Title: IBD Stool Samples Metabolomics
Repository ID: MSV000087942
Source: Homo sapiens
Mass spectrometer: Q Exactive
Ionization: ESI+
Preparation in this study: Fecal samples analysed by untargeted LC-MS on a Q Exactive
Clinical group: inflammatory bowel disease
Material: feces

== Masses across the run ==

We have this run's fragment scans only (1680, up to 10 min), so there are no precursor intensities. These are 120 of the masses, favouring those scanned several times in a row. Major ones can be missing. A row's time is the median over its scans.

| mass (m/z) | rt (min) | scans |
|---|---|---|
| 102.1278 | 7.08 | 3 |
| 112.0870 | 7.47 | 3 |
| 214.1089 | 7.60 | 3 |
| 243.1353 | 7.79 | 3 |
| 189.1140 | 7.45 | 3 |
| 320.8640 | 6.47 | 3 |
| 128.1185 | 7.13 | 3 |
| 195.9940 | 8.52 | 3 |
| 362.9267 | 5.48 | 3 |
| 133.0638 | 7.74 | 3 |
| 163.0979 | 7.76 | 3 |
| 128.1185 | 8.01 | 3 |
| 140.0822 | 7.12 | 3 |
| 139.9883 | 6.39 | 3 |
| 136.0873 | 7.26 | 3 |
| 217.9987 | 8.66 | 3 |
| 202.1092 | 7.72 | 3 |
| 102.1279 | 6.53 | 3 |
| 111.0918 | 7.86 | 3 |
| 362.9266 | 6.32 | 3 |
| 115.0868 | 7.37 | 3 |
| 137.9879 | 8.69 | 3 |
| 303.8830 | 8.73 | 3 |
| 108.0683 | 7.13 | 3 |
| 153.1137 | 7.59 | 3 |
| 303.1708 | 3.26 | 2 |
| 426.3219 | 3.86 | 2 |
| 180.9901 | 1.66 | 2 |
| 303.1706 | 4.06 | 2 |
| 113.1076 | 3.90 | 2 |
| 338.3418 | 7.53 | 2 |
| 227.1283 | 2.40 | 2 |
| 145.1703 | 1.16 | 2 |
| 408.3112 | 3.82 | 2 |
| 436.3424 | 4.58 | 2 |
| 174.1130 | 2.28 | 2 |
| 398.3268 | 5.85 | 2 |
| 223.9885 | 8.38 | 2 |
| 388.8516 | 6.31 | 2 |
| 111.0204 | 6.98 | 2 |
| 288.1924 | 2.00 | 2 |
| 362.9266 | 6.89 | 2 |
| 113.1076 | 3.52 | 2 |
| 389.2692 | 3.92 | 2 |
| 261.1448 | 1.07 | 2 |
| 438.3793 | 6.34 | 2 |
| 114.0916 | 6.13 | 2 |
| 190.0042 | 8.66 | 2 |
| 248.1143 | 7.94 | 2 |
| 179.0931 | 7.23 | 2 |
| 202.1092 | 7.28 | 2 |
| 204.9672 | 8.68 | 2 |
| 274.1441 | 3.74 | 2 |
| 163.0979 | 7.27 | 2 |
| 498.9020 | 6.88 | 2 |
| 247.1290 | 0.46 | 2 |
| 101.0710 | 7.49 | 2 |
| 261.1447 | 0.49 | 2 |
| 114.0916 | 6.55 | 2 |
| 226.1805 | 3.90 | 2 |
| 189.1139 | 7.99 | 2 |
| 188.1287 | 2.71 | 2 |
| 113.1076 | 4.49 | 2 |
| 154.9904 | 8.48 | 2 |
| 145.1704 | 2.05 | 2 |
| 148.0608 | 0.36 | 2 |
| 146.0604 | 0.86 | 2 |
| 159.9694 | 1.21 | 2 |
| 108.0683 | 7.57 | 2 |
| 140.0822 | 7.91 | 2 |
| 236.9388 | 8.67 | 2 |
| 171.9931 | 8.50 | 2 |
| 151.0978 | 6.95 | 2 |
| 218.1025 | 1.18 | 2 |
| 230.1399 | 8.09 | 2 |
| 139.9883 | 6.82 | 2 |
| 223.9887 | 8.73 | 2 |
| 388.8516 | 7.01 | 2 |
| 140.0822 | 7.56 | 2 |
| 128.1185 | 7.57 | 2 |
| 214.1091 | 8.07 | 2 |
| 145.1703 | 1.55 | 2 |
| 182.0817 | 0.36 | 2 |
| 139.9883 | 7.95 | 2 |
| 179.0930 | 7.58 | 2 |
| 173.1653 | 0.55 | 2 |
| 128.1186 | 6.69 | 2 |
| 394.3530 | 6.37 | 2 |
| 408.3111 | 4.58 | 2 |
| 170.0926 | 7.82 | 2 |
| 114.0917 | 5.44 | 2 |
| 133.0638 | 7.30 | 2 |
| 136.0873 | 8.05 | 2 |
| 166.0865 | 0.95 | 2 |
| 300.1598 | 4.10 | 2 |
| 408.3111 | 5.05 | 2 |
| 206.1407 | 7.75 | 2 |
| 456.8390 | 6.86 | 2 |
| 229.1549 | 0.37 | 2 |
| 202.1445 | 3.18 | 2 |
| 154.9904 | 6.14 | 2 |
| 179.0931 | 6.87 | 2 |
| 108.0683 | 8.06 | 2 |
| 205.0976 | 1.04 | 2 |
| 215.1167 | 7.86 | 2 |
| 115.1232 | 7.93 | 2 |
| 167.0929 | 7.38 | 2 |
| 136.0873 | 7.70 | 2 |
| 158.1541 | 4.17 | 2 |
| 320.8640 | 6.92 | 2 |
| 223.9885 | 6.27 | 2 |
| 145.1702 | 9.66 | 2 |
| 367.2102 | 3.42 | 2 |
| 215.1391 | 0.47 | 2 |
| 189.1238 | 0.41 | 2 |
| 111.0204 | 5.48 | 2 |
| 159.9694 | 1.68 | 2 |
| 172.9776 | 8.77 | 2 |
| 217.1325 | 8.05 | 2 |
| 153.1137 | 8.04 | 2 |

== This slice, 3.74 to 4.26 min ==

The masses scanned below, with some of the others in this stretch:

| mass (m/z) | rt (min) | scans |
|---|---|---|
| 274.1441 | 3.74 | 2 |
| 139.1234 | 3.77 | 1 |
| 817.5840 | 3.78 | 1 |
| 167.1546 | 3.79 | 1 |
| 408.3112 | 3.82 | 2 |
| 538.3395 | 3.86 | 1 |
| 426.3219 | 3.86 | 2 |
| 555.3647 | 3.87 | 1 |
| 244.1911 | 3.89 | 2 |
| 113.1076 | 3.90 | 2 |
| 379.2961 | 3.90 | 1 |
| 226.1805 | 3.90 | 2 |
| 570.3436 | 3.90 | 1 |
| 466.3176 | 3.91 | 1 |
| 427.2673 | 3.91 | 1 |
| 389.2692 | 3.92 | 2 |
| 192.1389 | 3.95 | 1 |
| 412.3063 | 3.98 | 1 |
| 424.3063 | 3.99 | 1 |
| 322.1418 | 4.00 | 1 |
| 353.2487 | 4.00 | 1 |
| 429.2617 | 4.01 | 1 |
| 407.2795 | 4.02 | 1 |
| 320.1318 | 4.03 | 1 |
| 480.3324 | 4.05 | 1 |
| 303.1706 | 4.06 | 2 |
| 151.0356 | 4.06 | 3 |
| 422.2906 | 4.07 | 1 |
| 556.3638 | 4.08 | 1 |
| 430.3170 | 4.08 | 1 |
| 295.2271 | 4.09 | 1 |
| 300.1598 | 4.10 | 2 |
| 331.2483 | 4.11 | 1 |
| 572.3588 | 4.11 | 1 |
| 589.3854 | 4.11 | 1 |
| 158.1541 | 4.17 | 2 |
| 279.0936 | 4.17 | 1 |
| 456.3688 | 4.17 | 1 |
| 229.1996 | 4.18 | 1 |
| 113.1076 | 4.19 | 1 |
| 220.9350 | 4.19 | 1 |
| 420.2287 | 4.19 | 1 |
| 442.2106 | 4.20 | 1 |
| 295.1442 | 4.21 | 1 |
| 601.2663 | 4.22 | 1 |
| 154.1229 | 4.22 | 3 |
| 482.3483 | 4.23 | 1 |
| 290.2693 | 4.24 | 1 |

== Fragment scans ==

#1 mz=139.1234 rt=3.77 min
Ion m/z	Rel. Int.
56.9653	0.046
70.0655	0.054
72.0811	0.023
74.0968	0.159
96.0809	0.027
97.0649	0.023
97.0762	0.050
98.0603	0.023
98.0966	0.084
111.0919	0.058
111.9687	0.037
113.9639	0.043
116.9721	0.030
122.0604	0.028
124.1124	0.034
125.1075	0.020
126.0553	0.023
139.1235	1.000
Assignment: Best ion formula, uncertain: C8H15N2+. This spectrum alone may not be enough to confirm it. (p = 0.73).
Peak assignments:
  70.0655 C4H8N+ loss of C4H7N
  72.0811 C4H10N+ loss of C4H5N
  74.0968 C4H12N+ loss of C4H3N
  96.0809 C6H10N+ loss of C2H5N
  97.0762 C5H9N2+ loss of C3H6
  98.0966 C6H12N+ loss of C2H3N
  111.0919 C6H11N2+ loss of C2H4
  125.1075 C7H13N2+ loss of CH2
  139.1235 precursor

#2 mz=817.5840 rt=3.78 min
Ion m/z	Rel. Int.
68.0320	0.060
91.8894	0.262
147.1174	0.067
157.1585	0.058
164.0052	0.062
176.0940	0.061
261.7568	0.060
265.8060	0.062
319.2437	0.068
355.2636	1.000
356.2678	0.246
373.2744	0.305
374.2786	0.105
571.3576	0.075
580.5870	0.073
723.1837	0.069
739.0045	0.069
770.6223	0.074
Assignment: The ion is C48H81O10+. This scan alone may not settle the call. (p = 0.93).
Peak assignments:
  147.1174 C11H15+
  157.1585 C10H21O+
  319.2437 C24H31+
  355.2636 C24H35O2+
  373.2744 C24H37O3+

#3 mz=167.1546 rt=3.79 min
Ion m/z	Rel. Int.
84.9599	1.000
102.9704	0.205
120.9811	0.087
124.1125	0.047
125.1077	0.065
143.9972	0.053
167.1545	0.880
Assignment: Best ion formula, uncertain: C10H19N2+. This spectrum alone may not be enough to confirm it. Much of the strong signal is not assigned to this ion.

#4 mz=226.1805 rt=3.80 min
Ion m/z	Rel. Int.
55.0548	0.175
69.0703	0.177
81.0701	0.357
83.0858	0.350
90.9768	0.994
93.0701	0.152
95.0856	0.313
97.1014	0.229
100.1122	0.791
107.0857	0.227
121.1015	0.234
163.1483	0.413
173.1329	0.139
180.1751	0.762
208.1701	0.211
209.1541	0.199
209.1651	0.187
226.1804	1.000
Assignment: Best ion formula, uncertain: C13H24NO2+. (p = 0.88).
Peak assignments:
  55.0548 C4H7+ loss of C9H17NO2
  69.0703 C5H9+ loss of C8H15NO2
  81.0701 C6H9+ loss of C7H15NO2
  83.0858 C6H11+ loss of C7H13NO2
  93.0701 C7H9+ loss of C6H15NO2
  95.0856 C7H11+ loss of C6H13NO2
  97.1014 C7H13+ loss of C6H11NO2
  100.1122 C6H14N+ loss of C7H10O2
  107.0857 C8H11+ loss of C5H13NO2
  121.1015 C9H13+ loss of C4H11NO2
  163.1483 C12H19+ loss of CH5NO2
  173.1329 C13H17+ loss of 2 H2O + NH3
  180.1751 C12H22N+ loss of CH2O2
  208.1701 C13H22NO+ loss of H2O
  209.1541 C13H21O2+ loss of NH3
  226.1804 precursor

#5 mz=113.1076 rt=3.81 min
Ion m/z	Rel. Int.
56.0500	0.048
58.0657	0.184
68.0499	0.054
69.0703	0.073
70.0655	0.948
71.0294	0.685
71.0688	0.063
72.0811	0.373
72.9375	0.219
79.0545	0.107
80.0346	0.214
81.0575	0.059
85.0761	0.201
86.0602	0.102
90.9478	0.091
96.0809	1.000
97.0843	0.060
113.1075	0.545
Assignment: The ion is C6H13N2+. (p = 1.00).
Peak assignments:
  56.0500 C3H6N+ loss of C3H7N
  58.0657 C3H8N+ loss of C3H5N
  68.0499 C4H6N+ loss of C2H7N
  69.0703 C5H9+ loss of CH4N2
  70.0655 C4H8N+ loss of C2H5N
  72.0811 C4H10N+ loss of C2H3N
  85.0761 C4H9N2+ loss of C2H4
  96.0809 C6H10N+ loss of NH3
  113.1075 precursor

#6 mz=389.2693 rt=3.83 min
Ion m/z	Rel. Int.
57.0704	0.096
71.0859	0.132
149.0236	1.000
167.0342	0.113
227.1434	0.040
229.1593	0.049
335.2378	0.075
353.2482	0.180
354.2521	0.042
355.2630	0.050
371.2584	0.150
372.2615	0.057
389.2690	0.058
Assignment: The ion is C24H37O4+. (p = 0.99).
Peak assignments:
  57.0704 C4H9+
  71.0859 C5H11+
  149.0236 C8H5O3+
  167.0342 C8H7O4+
  227.1434 C16H19O+ loss of C8H18O3
  229.1593 C16H21O+ loss of C8H16O3
  335.2378 C24H31O+ loss of 3 H2O
  353.2482 C24H33O2+ loss of 2 H2O
  371.2584 C24H35O3+ loss of H2O
  389.2690 precursor

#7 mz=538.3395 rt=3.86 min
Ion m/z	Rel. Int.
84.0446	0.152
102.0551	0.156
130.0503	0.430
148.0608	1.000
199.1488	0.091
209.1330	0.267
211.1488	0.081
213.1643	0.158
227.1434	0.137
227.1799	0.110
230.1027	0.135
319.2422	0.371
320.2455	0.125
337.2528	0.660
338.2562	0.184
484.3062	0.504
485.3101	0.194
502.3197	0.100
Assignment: Putatively Glu-CA (C29H47NO8, [M+H]+): CC(CCC(=O)NC(CCC(=O)O)C(=O)O)C1CCC2C3C(O)CC4CC(O)CCC4(C)C3CC(O)C12C.
Peak assignments:
  84.0446 C4H6NO+
  102.0551 C4H8NO2+
  130.0503 C5H8NO3+
  148.0608 C5H10NO4+
  199.1488 C15H19+
  209.1330 C16H17+
  211.1488 C16H19+
  213.1643 C16H21+
  227.1434 C16H19O+
  227.1799 C17H23+
  230.1027 C10H16NO5+
  484.3062 C29H42NO5+ loss of 3 H2O

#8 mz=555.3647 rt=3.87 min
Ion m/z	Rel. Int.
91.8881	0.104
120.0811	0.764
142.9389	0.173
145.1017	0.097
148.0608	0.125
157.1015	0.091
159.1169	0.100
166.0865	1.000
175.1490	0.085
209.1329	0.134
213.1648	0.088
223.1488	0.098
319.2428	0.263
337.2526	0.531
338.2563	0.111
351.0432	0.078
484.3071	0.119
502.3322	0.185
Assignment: Comes out with scan 7, and together they fit one molecule, C29H47NO8, as [M+H]+ there and [M+NH4]+ here. That would make the ion C29H51N2O8+.
Ranked candidates for C29H47NO8 [M+NH4]+:
  Glu-CA, CC(CCC(=O)NC(CCC(=O)O)C(=O)O)C1CCC2C3C(O)CC4CC(O)CCC4(C)C3CC(O)C12C 0.22
  Glu-aMCA, CC(CCC(=O)NC(CCC(=O)O)C(=O)O)C1CCC2C3C(O)C(O)C4CC(O)CCC4(C)C3CCC12C (in silico) 0.10
  other 0.68
Peak assignments:
  120.0811 C8H10N+
  145.1017 C11H13+
  148.0608 C5H10NO4+
  157.1015 C12H13+
  159.1169 C12H15+
  166.0865 C9H12NO2+
  175.1490 C13H19+
  209.1329 C16H17+
  213.1648 C16H21+
  223.1488 C17H19+
  484.3071 C29H42NO5+

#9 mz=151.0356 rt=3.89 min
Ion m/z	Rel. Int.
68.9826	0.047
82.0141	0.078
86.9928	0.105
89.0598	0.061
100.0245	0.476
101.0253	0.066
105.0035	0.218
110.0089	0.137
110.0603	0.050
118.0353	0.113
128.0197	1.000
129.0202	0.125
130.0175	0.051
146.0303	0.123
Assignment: Reads as magnesium adduct ion (MgC5H7N2O2+). (p = 0.79)

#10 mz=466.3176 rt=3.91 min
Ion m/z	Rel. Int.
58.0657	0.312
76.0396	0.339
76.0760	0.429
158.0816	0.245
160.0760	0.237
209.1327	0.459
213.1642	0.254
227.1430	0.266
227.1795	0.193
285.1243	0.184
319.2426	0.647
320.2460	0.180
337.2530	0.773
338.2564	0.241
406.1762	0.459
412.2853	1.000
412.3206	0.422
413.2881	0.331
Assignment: [M+H]+ of C26H43NO6; best candidate, uncertain: glycocholic acid, CC(CCC(=O)NCC(=O)O)C1CCC2C3C(O)CC4CC(O)CCC4(C)C3CC(O)C12C. (p = 0.51). Class: Steroids and steroid derivatives.
Ranked candidates for C26H43NO6 [M+H]+:
  glycocholic acid, CC(CCC(=O)NCC(=O)O)C1CCC2C3C(O)CC4CC(O)CCC4(C)C3CC(O)C12C 0.51
  CC(CCC(=O)NCC(=O)O)C1CCC2C3(O)CCC4CC(O)CCC4(C)C3CC(O)C12C 0.07
  glycohyocholic acid, CC(CCC(=O)NCC(=O)O)C1CCC2C3C(O)C(O)C4CC(O)CCC4(C)C3CCC12C 0.06
  other 0.36
Peak assignments:
  58.0657 C3H8N+
  76.0396 C2H6NO2+
  76.0760 C3H10NO+
  158.0816 C7H12NO3+
  160.0760 C10H10NO+
  209.1327 C16H17+
  213.1642 C16H21+
  227.1430 C16H19O+
  227.1795 C17H23+
  319.2426 C24H31+
  337.2530 C24H33O+
  412.2853 C26H38NO3+ loss of 3 H2O

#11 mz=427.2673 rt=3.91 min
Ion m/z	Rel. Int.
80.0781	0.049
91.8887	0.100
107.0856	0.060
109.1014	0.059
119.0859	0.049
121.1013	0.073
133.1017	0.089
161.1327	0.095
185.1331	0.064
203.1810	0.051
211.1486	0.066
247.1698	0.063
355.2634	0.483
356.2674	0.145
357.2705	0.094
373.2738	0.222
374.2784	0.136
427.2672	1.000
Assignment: Best ion formula, uncertain: C21H40NaO7+. Another ion of the same compound would help confirm this.

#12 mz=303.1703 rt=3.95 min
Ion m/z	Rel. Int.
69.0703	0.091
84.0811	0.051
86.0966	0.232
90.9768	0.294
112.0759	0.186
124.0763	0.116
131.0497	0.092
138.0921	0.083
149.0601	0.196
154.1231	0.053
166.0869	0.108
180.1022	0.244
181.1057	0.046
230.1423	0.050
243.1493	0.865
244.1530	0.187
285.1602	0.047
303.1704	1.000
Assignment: Ion C17H23N2O3+, likely [M+H]+ of C17H22N2O3; structure open. This scan alone may not settle the call. (p = 0.84).
Ranked candidates for C17H22N2O3 [M+H]+:
  CCC1=C(C)C(=O)NC1=Cc1[nH]c(C)c(CCC(=O)O)c1C 0.23
  other 0.77
Peak assignments:
  69.0703 C5H9+
  84.0811 C5H10N+
  86.0966 C5H12N+
  112.0759 C6H10NO+ loss of C11H13NO2
  124.0763 C7H10NO+ loss of C10H13NO2
  131.0497 C9H7O+ loss of C8H16N2O2
  138.0921 C8H12NO+ loss of C9H11NO2
  149.0601 C9H9O2+ loss of C8H14N2O
  154.1231 C9H16NO+ loss of C8H7NO2
  166.0869 C9H12NO2+ loss of C8H11NO
  180.1022 C10H14NO2+ loss of C7H9NO
  243.1493 C15H19N2O+ loss of C2H4O2
  285.1602 C17H21N2O2+ loss of H2O
  303.1704 precursor

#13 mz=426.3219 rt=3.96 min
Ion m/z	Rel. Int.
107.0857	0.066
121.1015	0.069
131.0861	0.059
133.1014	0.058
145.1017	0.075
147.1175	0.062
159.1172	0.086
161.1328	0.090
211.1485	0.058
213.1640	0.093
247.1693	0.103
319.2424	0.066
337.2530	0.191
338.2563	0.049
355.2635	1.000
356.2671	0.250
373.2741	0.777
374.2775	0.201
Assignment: [M+NH4]+, C24H40O5, C1C(O)C2C(CC(O)C3(C)C(C(C)CCC(=O)O)CCC23)C2(C)CCC(O)CC12, cholic acid [level 2]. Compound class: Lipids and lipid-like molecules / Steroids and steroid derivatives.
Peak assignments:
  107.0857 C8H11+
  121.1015 C9H13+
  131.0861 C10H11+
  133.1014 C10H13+
  145.1017 C11H13+
  147.1175 C11H15+
  159.1172 C12H15+
  161.1328 C12H17+
  213.1640 C16H21+
  337.2530 C24H33O+
  355.2635 C24H35O2+
  373.2741 C24H37O3+ loss of 2 H2O + NH3

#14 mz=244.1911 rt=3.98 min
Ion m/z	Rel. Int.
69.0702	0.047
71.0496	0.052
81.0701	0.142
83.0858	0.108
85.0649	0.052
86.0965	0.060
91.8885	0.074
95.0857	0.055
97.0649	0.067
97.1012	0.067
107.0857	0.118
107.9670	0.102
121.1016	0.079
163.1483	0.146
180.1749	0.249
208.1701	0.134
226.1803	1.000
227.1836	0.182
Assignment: Ion C13H26NO3+, likely [M+H]+ of C13H25NO3; structure open. (p = 0.93). Class: Fatty Acyls.
Ranked candidates for C13H25NO3 [M+H]+:
  13-amino-13-oxotridecanoic acid, NC(=O)CCCCCCCCCCCC(=O)O (in silico) 0.21
  other 0.79
Peak assignments:
  69.0702 C5H9+ loss of C8H17NO3
  71.0496 C4H7O+ loss of C9H19NO2
  81.0701 C6H9+ loss of C7H17NO3
  83.0858 C6H11+ loss of C7H15NO3
  85.0649 C5H9O+ loss of C8H17NO2
  86.0965 C5H12N+ loss of C8H14O3
  95.0857 C7H11+ loss of C6H15NO3
  97.0649 C6H9O+ loss of C7H17NO2
  97.1012 C7H13+ loss of C6H13NO3
  107.0857 C8H11+
  121.1016 C9H13+
  163.1483 C12H19+
  180.1749 C12H22N+ loss of CH2O2 + H2O
  208.1701 C13H22NO+ loss of 2 H2O
  226.1803 C13H24NO2+ loss of H2O

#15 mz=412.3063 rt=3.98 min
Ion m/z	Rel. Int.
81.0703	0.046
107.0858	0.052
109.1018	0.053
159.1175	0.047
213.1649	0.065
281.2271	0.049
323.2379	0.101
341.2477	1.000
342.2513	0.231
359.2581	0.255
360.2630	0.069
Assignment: [M+NH4]+ of C23H38O5; best candidate, uncertain: Norcholic acid, CC(CC(=O)O)C1CCC2C3C(O)CC4CC(O)CCC4(C)C3CC(O)C12C. (p = 0.61). Class: Steroids and steroid derivatives.
Ranked candidates for C23H38O5 [M+NH4]+:
  Norcholic acid, CC(CC(=O)O)C1CCC2C3C(O)CC4CC(O)CCC4(C)C3CC(O)C12C 0.61
  Noravicholic acid, CC(CC(=O)O)C1C(O)CC2C3C(O)CC4CC(O)CCC4(C)C3CCC21C 0.08
  CC(CCC(=O)O)C1CCC2C1C(O)CC1C2C(O)CC2CC(O)CCC21C 0.05
  CC12CCC(O)CC1CC(O)C1C2CC(O)C2(C)C(CCCC(=O)O)CCC12 0.03
  CC(CCC(=O)O)C1CCC2C3C(O)CC4CC(O)CCC4C3CC(O)C12C 0.03
  other 0.20
Peak assignments:
  81.0703 C6H9+
  107.0858 C8H11+
  109.1018 C8H13+
  159.1175 C12H15+
  213.1649 C16H21+
  281.2271 C21H29+
  323.2379 C23H31O+
  341.2477 C23H33O2+
  359.2581 C23H35O3+ loss of 2 H2O + NH3

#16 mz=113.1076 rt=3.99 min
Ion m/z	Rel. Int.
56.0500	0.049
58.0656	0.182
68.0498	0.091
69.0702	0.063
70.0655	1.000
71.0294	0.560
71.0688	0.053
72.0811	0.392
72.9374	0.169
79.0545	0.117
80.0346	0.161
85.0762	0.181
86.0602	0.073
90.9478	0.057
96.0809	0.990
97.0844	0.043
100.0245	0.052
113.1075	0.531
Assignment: The ion is C6H13N2+. (p = 1.00).
Peak assignments:
  56.0500 C3H6N+ loss of C3H7N
  58.0656 C3H8N+ loss of C3H5N
  68.0498 C4H6N+ loss of C2H7N
  69.0702 C5H9+ loss of CH4N2
  70.0655 C4H8N+ loss of C2H5N
  72.0811 C4H10N+ loss of C2H3N
  85.0762 C4H9N2+ loss of C2H4
  96.0809 C6H10N+ loss of NH3
  113.1075 precursor

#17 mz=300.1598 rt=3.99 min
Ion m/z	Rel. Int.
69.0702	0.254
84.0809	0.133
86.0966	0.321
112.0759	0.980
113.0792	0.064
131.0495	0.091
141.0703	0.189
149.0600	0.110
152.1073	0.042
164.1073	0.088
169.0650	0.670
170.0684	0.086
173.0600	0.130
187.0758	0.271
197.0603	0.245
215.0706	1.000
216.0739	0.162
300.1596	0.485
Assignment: [M+H]+ of C18H21NO3; best candidate, uncertain: O=C(C=CC=CC=Cc1ccc(O)c(O)c1)N1CCCCC1. (p = 0.56).
Ranked candidates for C18H21NO3 [M+H]+:
  O=C(C=CC=CC=Cc1ccc(O)c(O)c1)N1CCCCC1 0.56
  other 0.44
Peak assignments:
  69.0702 C5H9+
  84.0809 C5H10N+
  86.0966 C5H12N+
  112.0759 C6H10NO+ loss of C12H12O2
  131.0495 C9H7O+ loss of C9H15NO2
  141.0703 C11H9+ loss of C7H13NO3
  149.0600 C9H9O2+ loss of C9H13NO
  152.1073 C9H14NO+ loss of C9H8O2
  164.1073 C10H14NO+ loss of C8H8O2
  169.0650 C12H9O+ loss of C6H13NO2
  173.0600 C11H9O2+ loss of C7H13NO
  187.0758 C12H11O2+ loss of C6H11NO
  197.0603 C13H9O2+ loss of C5H13NO
  215.0706 C13H11O3+ loss of C5H11N
  300.1596 precursor

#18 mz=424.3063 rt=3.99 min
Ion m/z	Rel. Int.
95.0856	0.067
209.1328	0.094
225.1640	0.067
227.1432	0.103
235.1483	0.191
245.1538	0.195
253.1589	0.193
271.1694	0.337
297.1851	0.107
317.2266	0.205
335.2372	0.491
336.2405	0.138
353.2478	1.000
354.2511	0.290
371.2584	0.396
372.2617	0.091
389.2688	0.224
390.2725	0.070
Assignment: [M+NH4]+ of C24H38O5; best candidate, uncertain: 7-Ketodeoxycholic acid, CC(CCC(=O)O)C1CCC2C3C(=O)CC4CC(O)CCC4(C)C3CC(O)C12C. (p = 0.67). Class: Steroids and steroid derivatives.
Ranked candidates for C24H38O5 [M+NH4]+:
  7-Ketodeoxycholic acid, CC(CCC(=O)O)C1CCC2C3C(=O)CC4CC(O)CCC4(C)C3CC(O)C12C 0.67
  other 0.33
Peak assignments:
  95.0856 C7H11+
  209.1328 C16H17+
  225.1640 C17H21+
  227.1432 C16H19O+
  335.2372 C24H31O+
  353.2478 C24H33O2+
  371.2584 C24H35O3+ loss of 2 H2O + NH3
  389.2688 C24H37O4+ loss of H2O + NH3

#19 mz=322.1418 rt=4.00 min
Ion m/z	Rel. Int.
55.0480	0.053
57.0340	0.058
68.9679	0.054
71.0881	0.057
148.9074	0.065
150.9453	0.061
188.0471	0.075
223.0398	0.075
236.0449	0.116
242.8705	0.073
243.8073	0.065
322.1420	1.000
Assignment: Best ion formula, uncertain: C18H21NNaO3+.

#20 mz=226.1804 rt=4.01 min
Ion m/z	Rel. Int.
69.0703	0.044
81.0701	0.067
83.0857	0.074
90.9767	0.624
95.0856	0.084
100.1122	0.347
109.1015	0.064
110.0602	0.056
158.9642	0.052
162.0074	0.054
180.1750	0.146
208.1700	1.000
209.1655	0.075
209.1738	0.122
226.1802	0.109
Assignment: The ion is C13H24NO2+. (p = 0.96).
Peak assignments:
  69.0703 C5H9+ loss of C8H15NO2
  81.0701 C6H9+ loss of C7H15NO2
  83.0857 C6H11+ loss of C7H13NO2
  95.0856 C7H11+ loss of C6H13NO2
  100.1122 C6H14N+ loss of C7H10O2
  109.1015 C8H13+ loss of C5H11NO2
  110.0602 C6H8NO+ loss of C7H16O
  180.1750 C12H22N+ loss of CH2O2
  208.1700 C13H22NO+ loss of H2O
  226.1802 precursor

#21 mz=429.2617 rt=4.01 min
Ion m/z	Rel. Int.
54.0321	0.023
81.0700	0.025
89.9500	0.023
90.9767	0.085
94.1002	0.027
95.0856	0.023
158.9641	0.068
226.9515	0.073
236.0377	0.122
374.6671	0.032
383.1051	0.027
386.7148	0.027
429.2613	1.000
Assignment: Comes out with scan 18, and together they fit one molecule, C24H38O5, as [M+NH4]+ there and [M+Na]+ here. The ion is then C24H38NaO5+.

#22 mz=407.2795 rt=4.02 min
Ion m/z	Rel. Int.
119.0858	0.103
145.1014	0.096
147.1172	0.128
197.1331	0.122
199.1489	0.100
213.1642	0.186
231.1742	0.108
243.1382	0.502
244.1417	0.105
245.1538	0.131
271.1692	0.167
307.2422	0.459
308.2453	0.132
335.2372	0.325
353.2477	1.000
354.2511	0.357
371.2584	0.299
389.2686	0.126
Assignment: Comes out with scan 18, and together they fit one molecule, C24H38O5, as [M+NH4]+ there and [M+H]+ here. Without that clue: [M+H]+, C24H38O5, CC(CCC(=O)O)C1CCC2C3C(O)CC4CC(O)CCC4(C)C3CC(=O)C12C, 3-alpha-7-beta-12-keto [level 2]. Class: Steroids and steroid derivatives.
Peak assignments:
  119.0858 C9H11+
  145.1014 C11H13+
  147.1172 C11H15+
  197.1331 C15H17+
  199.1489 C15H19+
  213.1642 C16H21+ loss of C8H18O5
  231.1742 C16H23O+ loss of C8H16O4
  245.1538 C16H21O2+ loss of C8H18O3
  307.2422 C23H31+
  335.2372 C24H31O+
  353.2477 C24H33O2+ loss of 3 H2O
  371.2584 C24H35O3+ loss of 2 H2O
  389.2686 C24H37O4+ loss of H2O

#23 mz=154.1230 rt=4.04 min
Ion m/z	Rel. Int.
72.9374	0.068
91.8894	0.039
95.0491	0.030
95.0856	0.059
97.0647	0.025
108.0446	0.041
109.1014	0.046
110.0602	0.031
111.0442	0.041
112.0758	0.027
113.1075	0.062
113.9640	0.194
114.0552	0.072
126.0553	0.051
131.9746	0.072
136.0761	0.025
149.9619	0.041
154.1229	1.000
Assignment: Best ion formula, uncertain: C9H16NO+. This scan alone may not settle the call.

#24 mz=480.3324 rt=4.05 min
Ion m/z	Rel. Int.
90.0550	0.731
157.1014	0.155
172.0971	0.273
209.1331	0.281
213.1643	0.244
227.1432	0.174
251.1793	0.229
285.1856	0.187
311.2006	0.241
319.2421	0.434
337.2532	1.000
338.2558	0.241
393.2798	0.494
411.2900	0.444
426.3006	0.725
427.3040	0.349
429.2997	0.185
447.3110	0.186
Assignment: Likely Ala-CA, CC(NC(=O)CCC(C)C1CCC2C3C(O)CC4CC(O)CCC4(C)C3CC(O)C12C)C(=O)O or a close isomer (C27H45NO6, [M+H]+). (p = 0.84). Class: Steroids and steroid derivatives.
Ranked candidates for C27H45NO6 [M+H]+:
  Ala-CA, CC(NC(=O)CCC(C)C1CCC2C3C(O)CC4CC(O)CCC4(C)C3CC(O)C12C)C(=O)O 0.18
  CC(CCC(=O)NCCC(=O)O)C1CCC2C3C(O)CC4CC(O)CCC4(C)C3CC(O)C12C 0.08
  Cholylsarcosine, CC(CCC(=O)N(C)CC(=O)O)C1CCC2C3C(O)CC4CC(O)CCC4(C)C3CC(O)C12C 0.08
  other 0.66
Peak assignments:
  90.0550 C3H8NO2+
  157.1014 C12H13+
  172.0971 C8H14NO3+
  209.1331 C16H17+
  213.1643 C16H21+
  227.1432 C16H19O+
  251.1793 C19H23+
  319.2421 C24H31+
  337.2532 C24H33O+
  426.3006 C27H40NO3+ loss of 3 H2O

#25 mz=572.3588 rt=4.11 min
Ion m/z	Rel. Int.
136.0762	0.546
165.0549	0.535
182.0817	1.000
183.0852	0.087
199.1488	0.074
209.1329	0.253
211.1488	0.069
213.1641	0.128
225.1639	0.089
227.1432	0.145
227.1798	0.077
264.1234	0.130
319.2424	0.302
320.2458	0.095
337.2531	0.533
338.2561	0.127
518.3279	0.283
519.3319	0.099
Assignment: [M+H]+ of Tyr-CA (C33H49NO7); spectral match. CC(CCC(=O)NC(Cc1ccc(O)cc1)C(=O)O)C1CCC2C3C(O)CC4CC(O)CCC4(C)C3CC(O)C12C.
Peak assignments:
  136.0762 C8H10NO+ tyrosine immonium
  165.0549 C9H9O3+
  182.0817 C9H12NO3+
  199.1488 C15H19+
  209.1329 C16H17+
  211.1488 C16H19+
  213.1641 C16H21+
  225.1639 C17H21+
  227.1432 C16H19O+
  227.1798 C17H23+
  264.1234 C14H18NO4+
  319.2424 C24H31+
  337.2531 C24H33O+
  518.3279 C33H44NO4+ loss of 3 H2O

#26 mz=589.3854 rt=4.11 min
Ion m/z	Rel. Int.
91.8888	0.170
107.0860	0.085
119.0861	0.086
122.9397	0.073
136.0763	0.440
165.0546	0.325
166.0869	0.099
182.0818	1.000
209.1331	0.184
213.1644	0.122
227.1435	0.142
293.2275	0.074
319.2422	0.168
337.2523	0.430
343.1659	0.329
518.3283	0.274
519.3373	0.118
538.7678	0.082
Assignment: Appears at about the same time as scan 25, and together they fit one molecule, C33H49NO7, as [M+H]+ there and [M+NH4]+ here. [M+NH4]+ of C33H49NO7: Tyr-CA, CC(CCC(=O)NC(Cc1ccc(O)cc1)C(=O)O)C1CCC2C3C(O)CC4CC(O)CCC4(C)C3CC(O)C12C, or an isomer much like it. (p = 0.93). Class: Steroids and steroid derivatives.
Ranked candidates for C33H49NO7 [M+NH4]+:
  Tyr-CA, CC(CCC(=O)NC(Cc1ccc(O)cc1)C(=O)O)C1CCC2C3C(O)CC4CC(O)CCC4(C)C3CC(O)C12C 0.26
  other 0.74
Peak assignments:
  107.0860 C8H11+
  119.0861 C9H11+
  136.0763 C8H10NO+
  165.0546 C9H9O3+
  166.0869 C9H12NO2+
  182.0818 C9H12NO3+
  209.1331 C16H17+
  213.1644 C16H21+
  227.1435 C16H19O+
  293.2275 C22H29+
  319.2422 C24H31+
  337.2523 C24H33O+
  343.1659 C19H23N2O4+
  518.3283 C33H44NO4+
  519.3373 C33H45NO4+•

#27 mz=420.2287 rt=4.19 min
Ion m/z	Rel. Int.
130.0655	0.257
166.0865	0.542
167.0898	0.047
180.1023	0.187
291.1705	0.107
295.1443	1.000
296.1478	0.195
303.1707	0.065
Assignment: Best ion formula, uncertain: C25H30N3O3+. (p = 0.61).
Peak assignments:
  130.0655 C9H8N+
  166.0865 C9H12NO2+
  180.1023 C10H14NO2+
  291.1705 C16H23N2O3+ loss of C9H7N
  295.1443 C18H19N2O2+ loss of C7H11NO
  303.1707 C17H23N2O3+ loss of C8H7N

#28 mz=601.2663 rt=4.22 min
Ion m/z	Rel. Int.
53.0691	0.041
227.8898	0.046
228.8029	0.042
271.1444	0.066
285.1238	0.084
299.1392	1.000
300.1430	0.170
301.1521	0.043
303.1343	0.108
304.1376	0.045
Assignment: The ion is C33H37N4O7+. (p = 0.95). Class: Tetrapyrroles and derivatives.
Peak assignments:
  271.1444 C16H19N2O2+
  285.1238 C16H17N2O3+
  299.1392 C17H19N2O3+
  301.1521 C12H21N4O5+
  303.1343 C16H19N2O4+

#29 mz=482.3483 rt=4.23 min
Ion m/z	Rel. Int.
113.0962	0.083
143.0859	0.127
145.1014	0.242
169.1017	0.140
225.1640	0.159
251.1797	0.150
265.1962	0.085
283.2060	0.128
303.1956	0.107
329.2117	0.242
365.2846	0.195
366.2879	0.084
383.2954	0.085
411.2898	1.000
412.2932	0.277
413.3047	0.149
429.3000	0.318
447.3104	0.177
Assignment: Ion C27H48NO6+, likely [M+NH4]+ of C27H44O6; structure open. (p = 0.93). Class: Steroids and steroid derivatives.
Ranked candidates for C27H44O6 [M+NH4]+:
  Ecdysone, CC(C(O)CCC(C)(C)O)C1CCC2(O)C3=CC(=O)C4CC(O)C(O)CC4(C)C3CCC12C 0.15
  Ponasterone A, CC(C)CCC(O)C(C)(O)C1CCC2(O)C3=CC(=O)C4CC(O)C(O)CC4(C)C3CCC12C 0.08
  CC(=CCCC(C)C1CCC2C3C(O)CC4CC(O)CC(O)C4(C)C3CC(O)C12C)C(=O)O 0.03
  other 0.74
Peak assignments:
  113.0962 C7H13O+
  143.0859 C11H11+
  145.1014 C11H13+
  169.1017 C13H13+
  225.1640 C17H21+
  251.1797 C19H23+
  265.1962 C20H25+
  365.2846 C26H37O+
  383.2954 C26H39O2+
  411.2898 C27H39O3+
  429.3000 C27H41O4+ loss of 2 H2O + NH3
  447.3104 C27H43O5+ loss of H2O + NH3

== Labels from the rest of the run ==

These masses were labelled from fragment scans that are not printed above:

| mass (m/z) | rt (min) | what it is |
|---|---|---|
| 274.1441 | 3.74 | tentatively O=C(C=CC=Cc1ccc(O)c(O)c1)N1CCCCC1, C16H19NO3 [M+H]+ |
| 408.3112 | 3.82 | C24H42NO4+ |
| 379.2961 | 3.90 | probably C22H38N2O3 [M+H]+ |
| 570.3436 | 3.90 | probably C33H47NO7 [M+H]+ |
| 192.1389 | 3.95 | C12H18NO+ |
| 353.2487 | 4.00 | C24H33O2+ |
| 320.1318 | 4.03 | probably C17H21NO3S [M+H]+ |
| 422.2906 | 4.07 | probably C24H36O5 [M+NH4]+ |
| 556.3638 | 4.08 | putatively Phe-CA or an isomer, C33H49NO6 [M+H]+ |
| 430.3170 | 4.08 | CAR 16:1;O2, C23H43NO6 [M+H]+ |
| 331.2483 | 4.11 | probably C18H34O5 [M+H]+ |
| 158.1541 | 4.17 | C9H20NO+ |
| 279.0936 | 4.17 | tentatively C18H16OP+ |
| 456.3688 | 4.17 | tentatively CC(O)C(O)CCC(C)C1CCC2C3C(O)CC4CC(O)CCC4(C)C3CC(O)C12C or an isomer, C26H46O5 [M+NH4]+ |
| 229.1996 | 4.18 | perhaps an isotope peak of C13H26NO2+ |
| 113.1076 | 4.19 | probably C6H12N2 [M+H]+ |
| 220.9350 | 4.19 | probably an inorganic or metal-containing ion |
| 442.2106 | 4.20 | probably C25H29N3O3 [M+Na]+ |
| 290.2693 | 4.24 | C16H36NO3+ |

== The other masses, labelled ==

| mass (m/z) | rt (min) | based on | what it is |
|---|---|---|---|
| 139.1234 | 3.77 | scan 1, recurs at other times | tentatively C8H15N2+ (perhaps background, or a peak's tail) |
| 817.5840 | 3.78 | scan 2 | probably C48H81O10+ |
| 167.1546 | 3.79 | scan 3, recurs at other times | tentatively C10H19N2+ (the spectrum may be mixed) (perhaps background, or a peak's tail) |
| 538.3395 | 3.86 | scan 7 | putatively Glu-CA, C29H47NO8 [M+H]+ |
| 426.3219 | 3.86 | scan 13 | putatively cholic acid, C24H40O5 [M+NH4]+ |
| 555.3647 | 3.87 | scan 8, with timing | probably [M+NH4]+ of the molecule that gives 538.3395 (putatively Glu-CA) |
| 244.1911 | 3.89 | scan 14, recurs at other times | probably C13H25NO3 [M+H]+ (perhaps background, or a peak's tail) |
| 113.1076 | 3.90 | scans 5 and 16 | C6H13N2+ |
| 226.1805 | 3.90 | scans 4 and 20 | tentatively C13H24NO2+ |
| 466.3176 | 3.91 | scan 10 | tentatively glycocholic acid, C26H43NO6 [M+H]+ |
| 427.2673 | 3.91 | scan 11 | tentatively C21H40NaO7+ |
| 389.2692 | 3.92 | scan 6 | C24H37O4+ |
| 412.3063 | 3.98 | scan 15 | tentatively Norcholic acid, C23H38O5 [M+NH4]+ |
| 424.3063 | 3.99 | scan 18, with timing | tentatively 7-Ketodeoxycholic acid, C24H38O5 [M+NH4]+, though it may just be [M+NH4]+ of the molecule that gives 407.2795 (putatively 3-alpha-7-beta-12-keto) |
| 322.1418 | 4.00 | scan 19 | tentatively C18H21NNaO3+ |
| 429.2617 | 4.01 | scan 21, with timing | probably [M+Na]+ of the molecule that gives 407.2795 (putatively 3-alpha-7-beta-12-keto) |
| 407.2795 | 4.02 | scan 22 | putatively 3-alpha-7-beta-12-keto, C24H38O5 [M+H]+ |
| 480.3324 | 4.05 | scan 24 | likely Ala-CA or an isomer, C27H45NO6 [M+H]+ |
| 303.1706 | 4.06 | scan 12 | probably C17H22N2O3 [M+H]+ |
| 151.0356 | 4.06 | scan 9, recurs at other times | probably a magnesium adduct ion (perhaps background, or a peak's tail) |
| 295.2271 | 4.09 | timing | probably [M+H-2H2O]+ of the molecule that gives 331.2483 (C18H34O5) |
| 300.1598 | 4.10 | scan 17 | tentatively O=C(C=CC=CC=Cc1ccc(O)c(O)c1)N1CCCCC1, C18H21NO3 [M+H]+ |
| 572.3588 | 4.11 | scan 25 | putatively Tyr-CA, C33H49NO7 [M+H]+ |
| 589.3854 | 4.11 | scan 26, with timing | probably [M+NH4]+ of the molecule that gives 572.3588 (putatively Tyr-CA) |
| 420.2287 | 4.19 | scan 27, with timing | probably [M+H]+ of the molecule that gives 442.2106 (C25H29N3O3) |
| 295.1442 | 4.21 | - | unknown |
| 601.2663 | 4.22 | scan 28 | C33H37N4O7+ |
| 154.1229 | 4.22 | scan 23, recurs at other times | tentatively C9H16NO+ (perhaps background, or a peak's tail) |
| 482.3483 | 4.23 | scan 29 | probably C27H44O6 [M+NH4]+ |

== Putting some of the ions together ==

- At 3.86 min, 2 masses probably come from one molecule, putatively Glu-CA (C29H47NO8): 538.3395 [M+H]+ and 555.3647 [M+NH4]+.
- At 4.02 min, 2 masses probably come from one molecule, putatively 3-alpha-7-beta-12-keto (C24H38O5): 407.2795 [M+H]+ and 429.2617 [M+Na]+.
- At 4.11 min, 2 masses probably come from one molecule, C18H34O5: 331.2483 [M+H]+ and 295.2271 [M+H-2H2O]+.
- At 4.11 min, 2 masses probably come from one molecule, putatively Tyr-CA (C33H49NO7): 572.3588 [M+H]+ and 589.3854 [M+NH4]+.
- At 4.20 min, 2 masses probably come from one molecule, C25H29N3O3: 442.2106 [M+Na]+ and 420.2287 [M+H]+.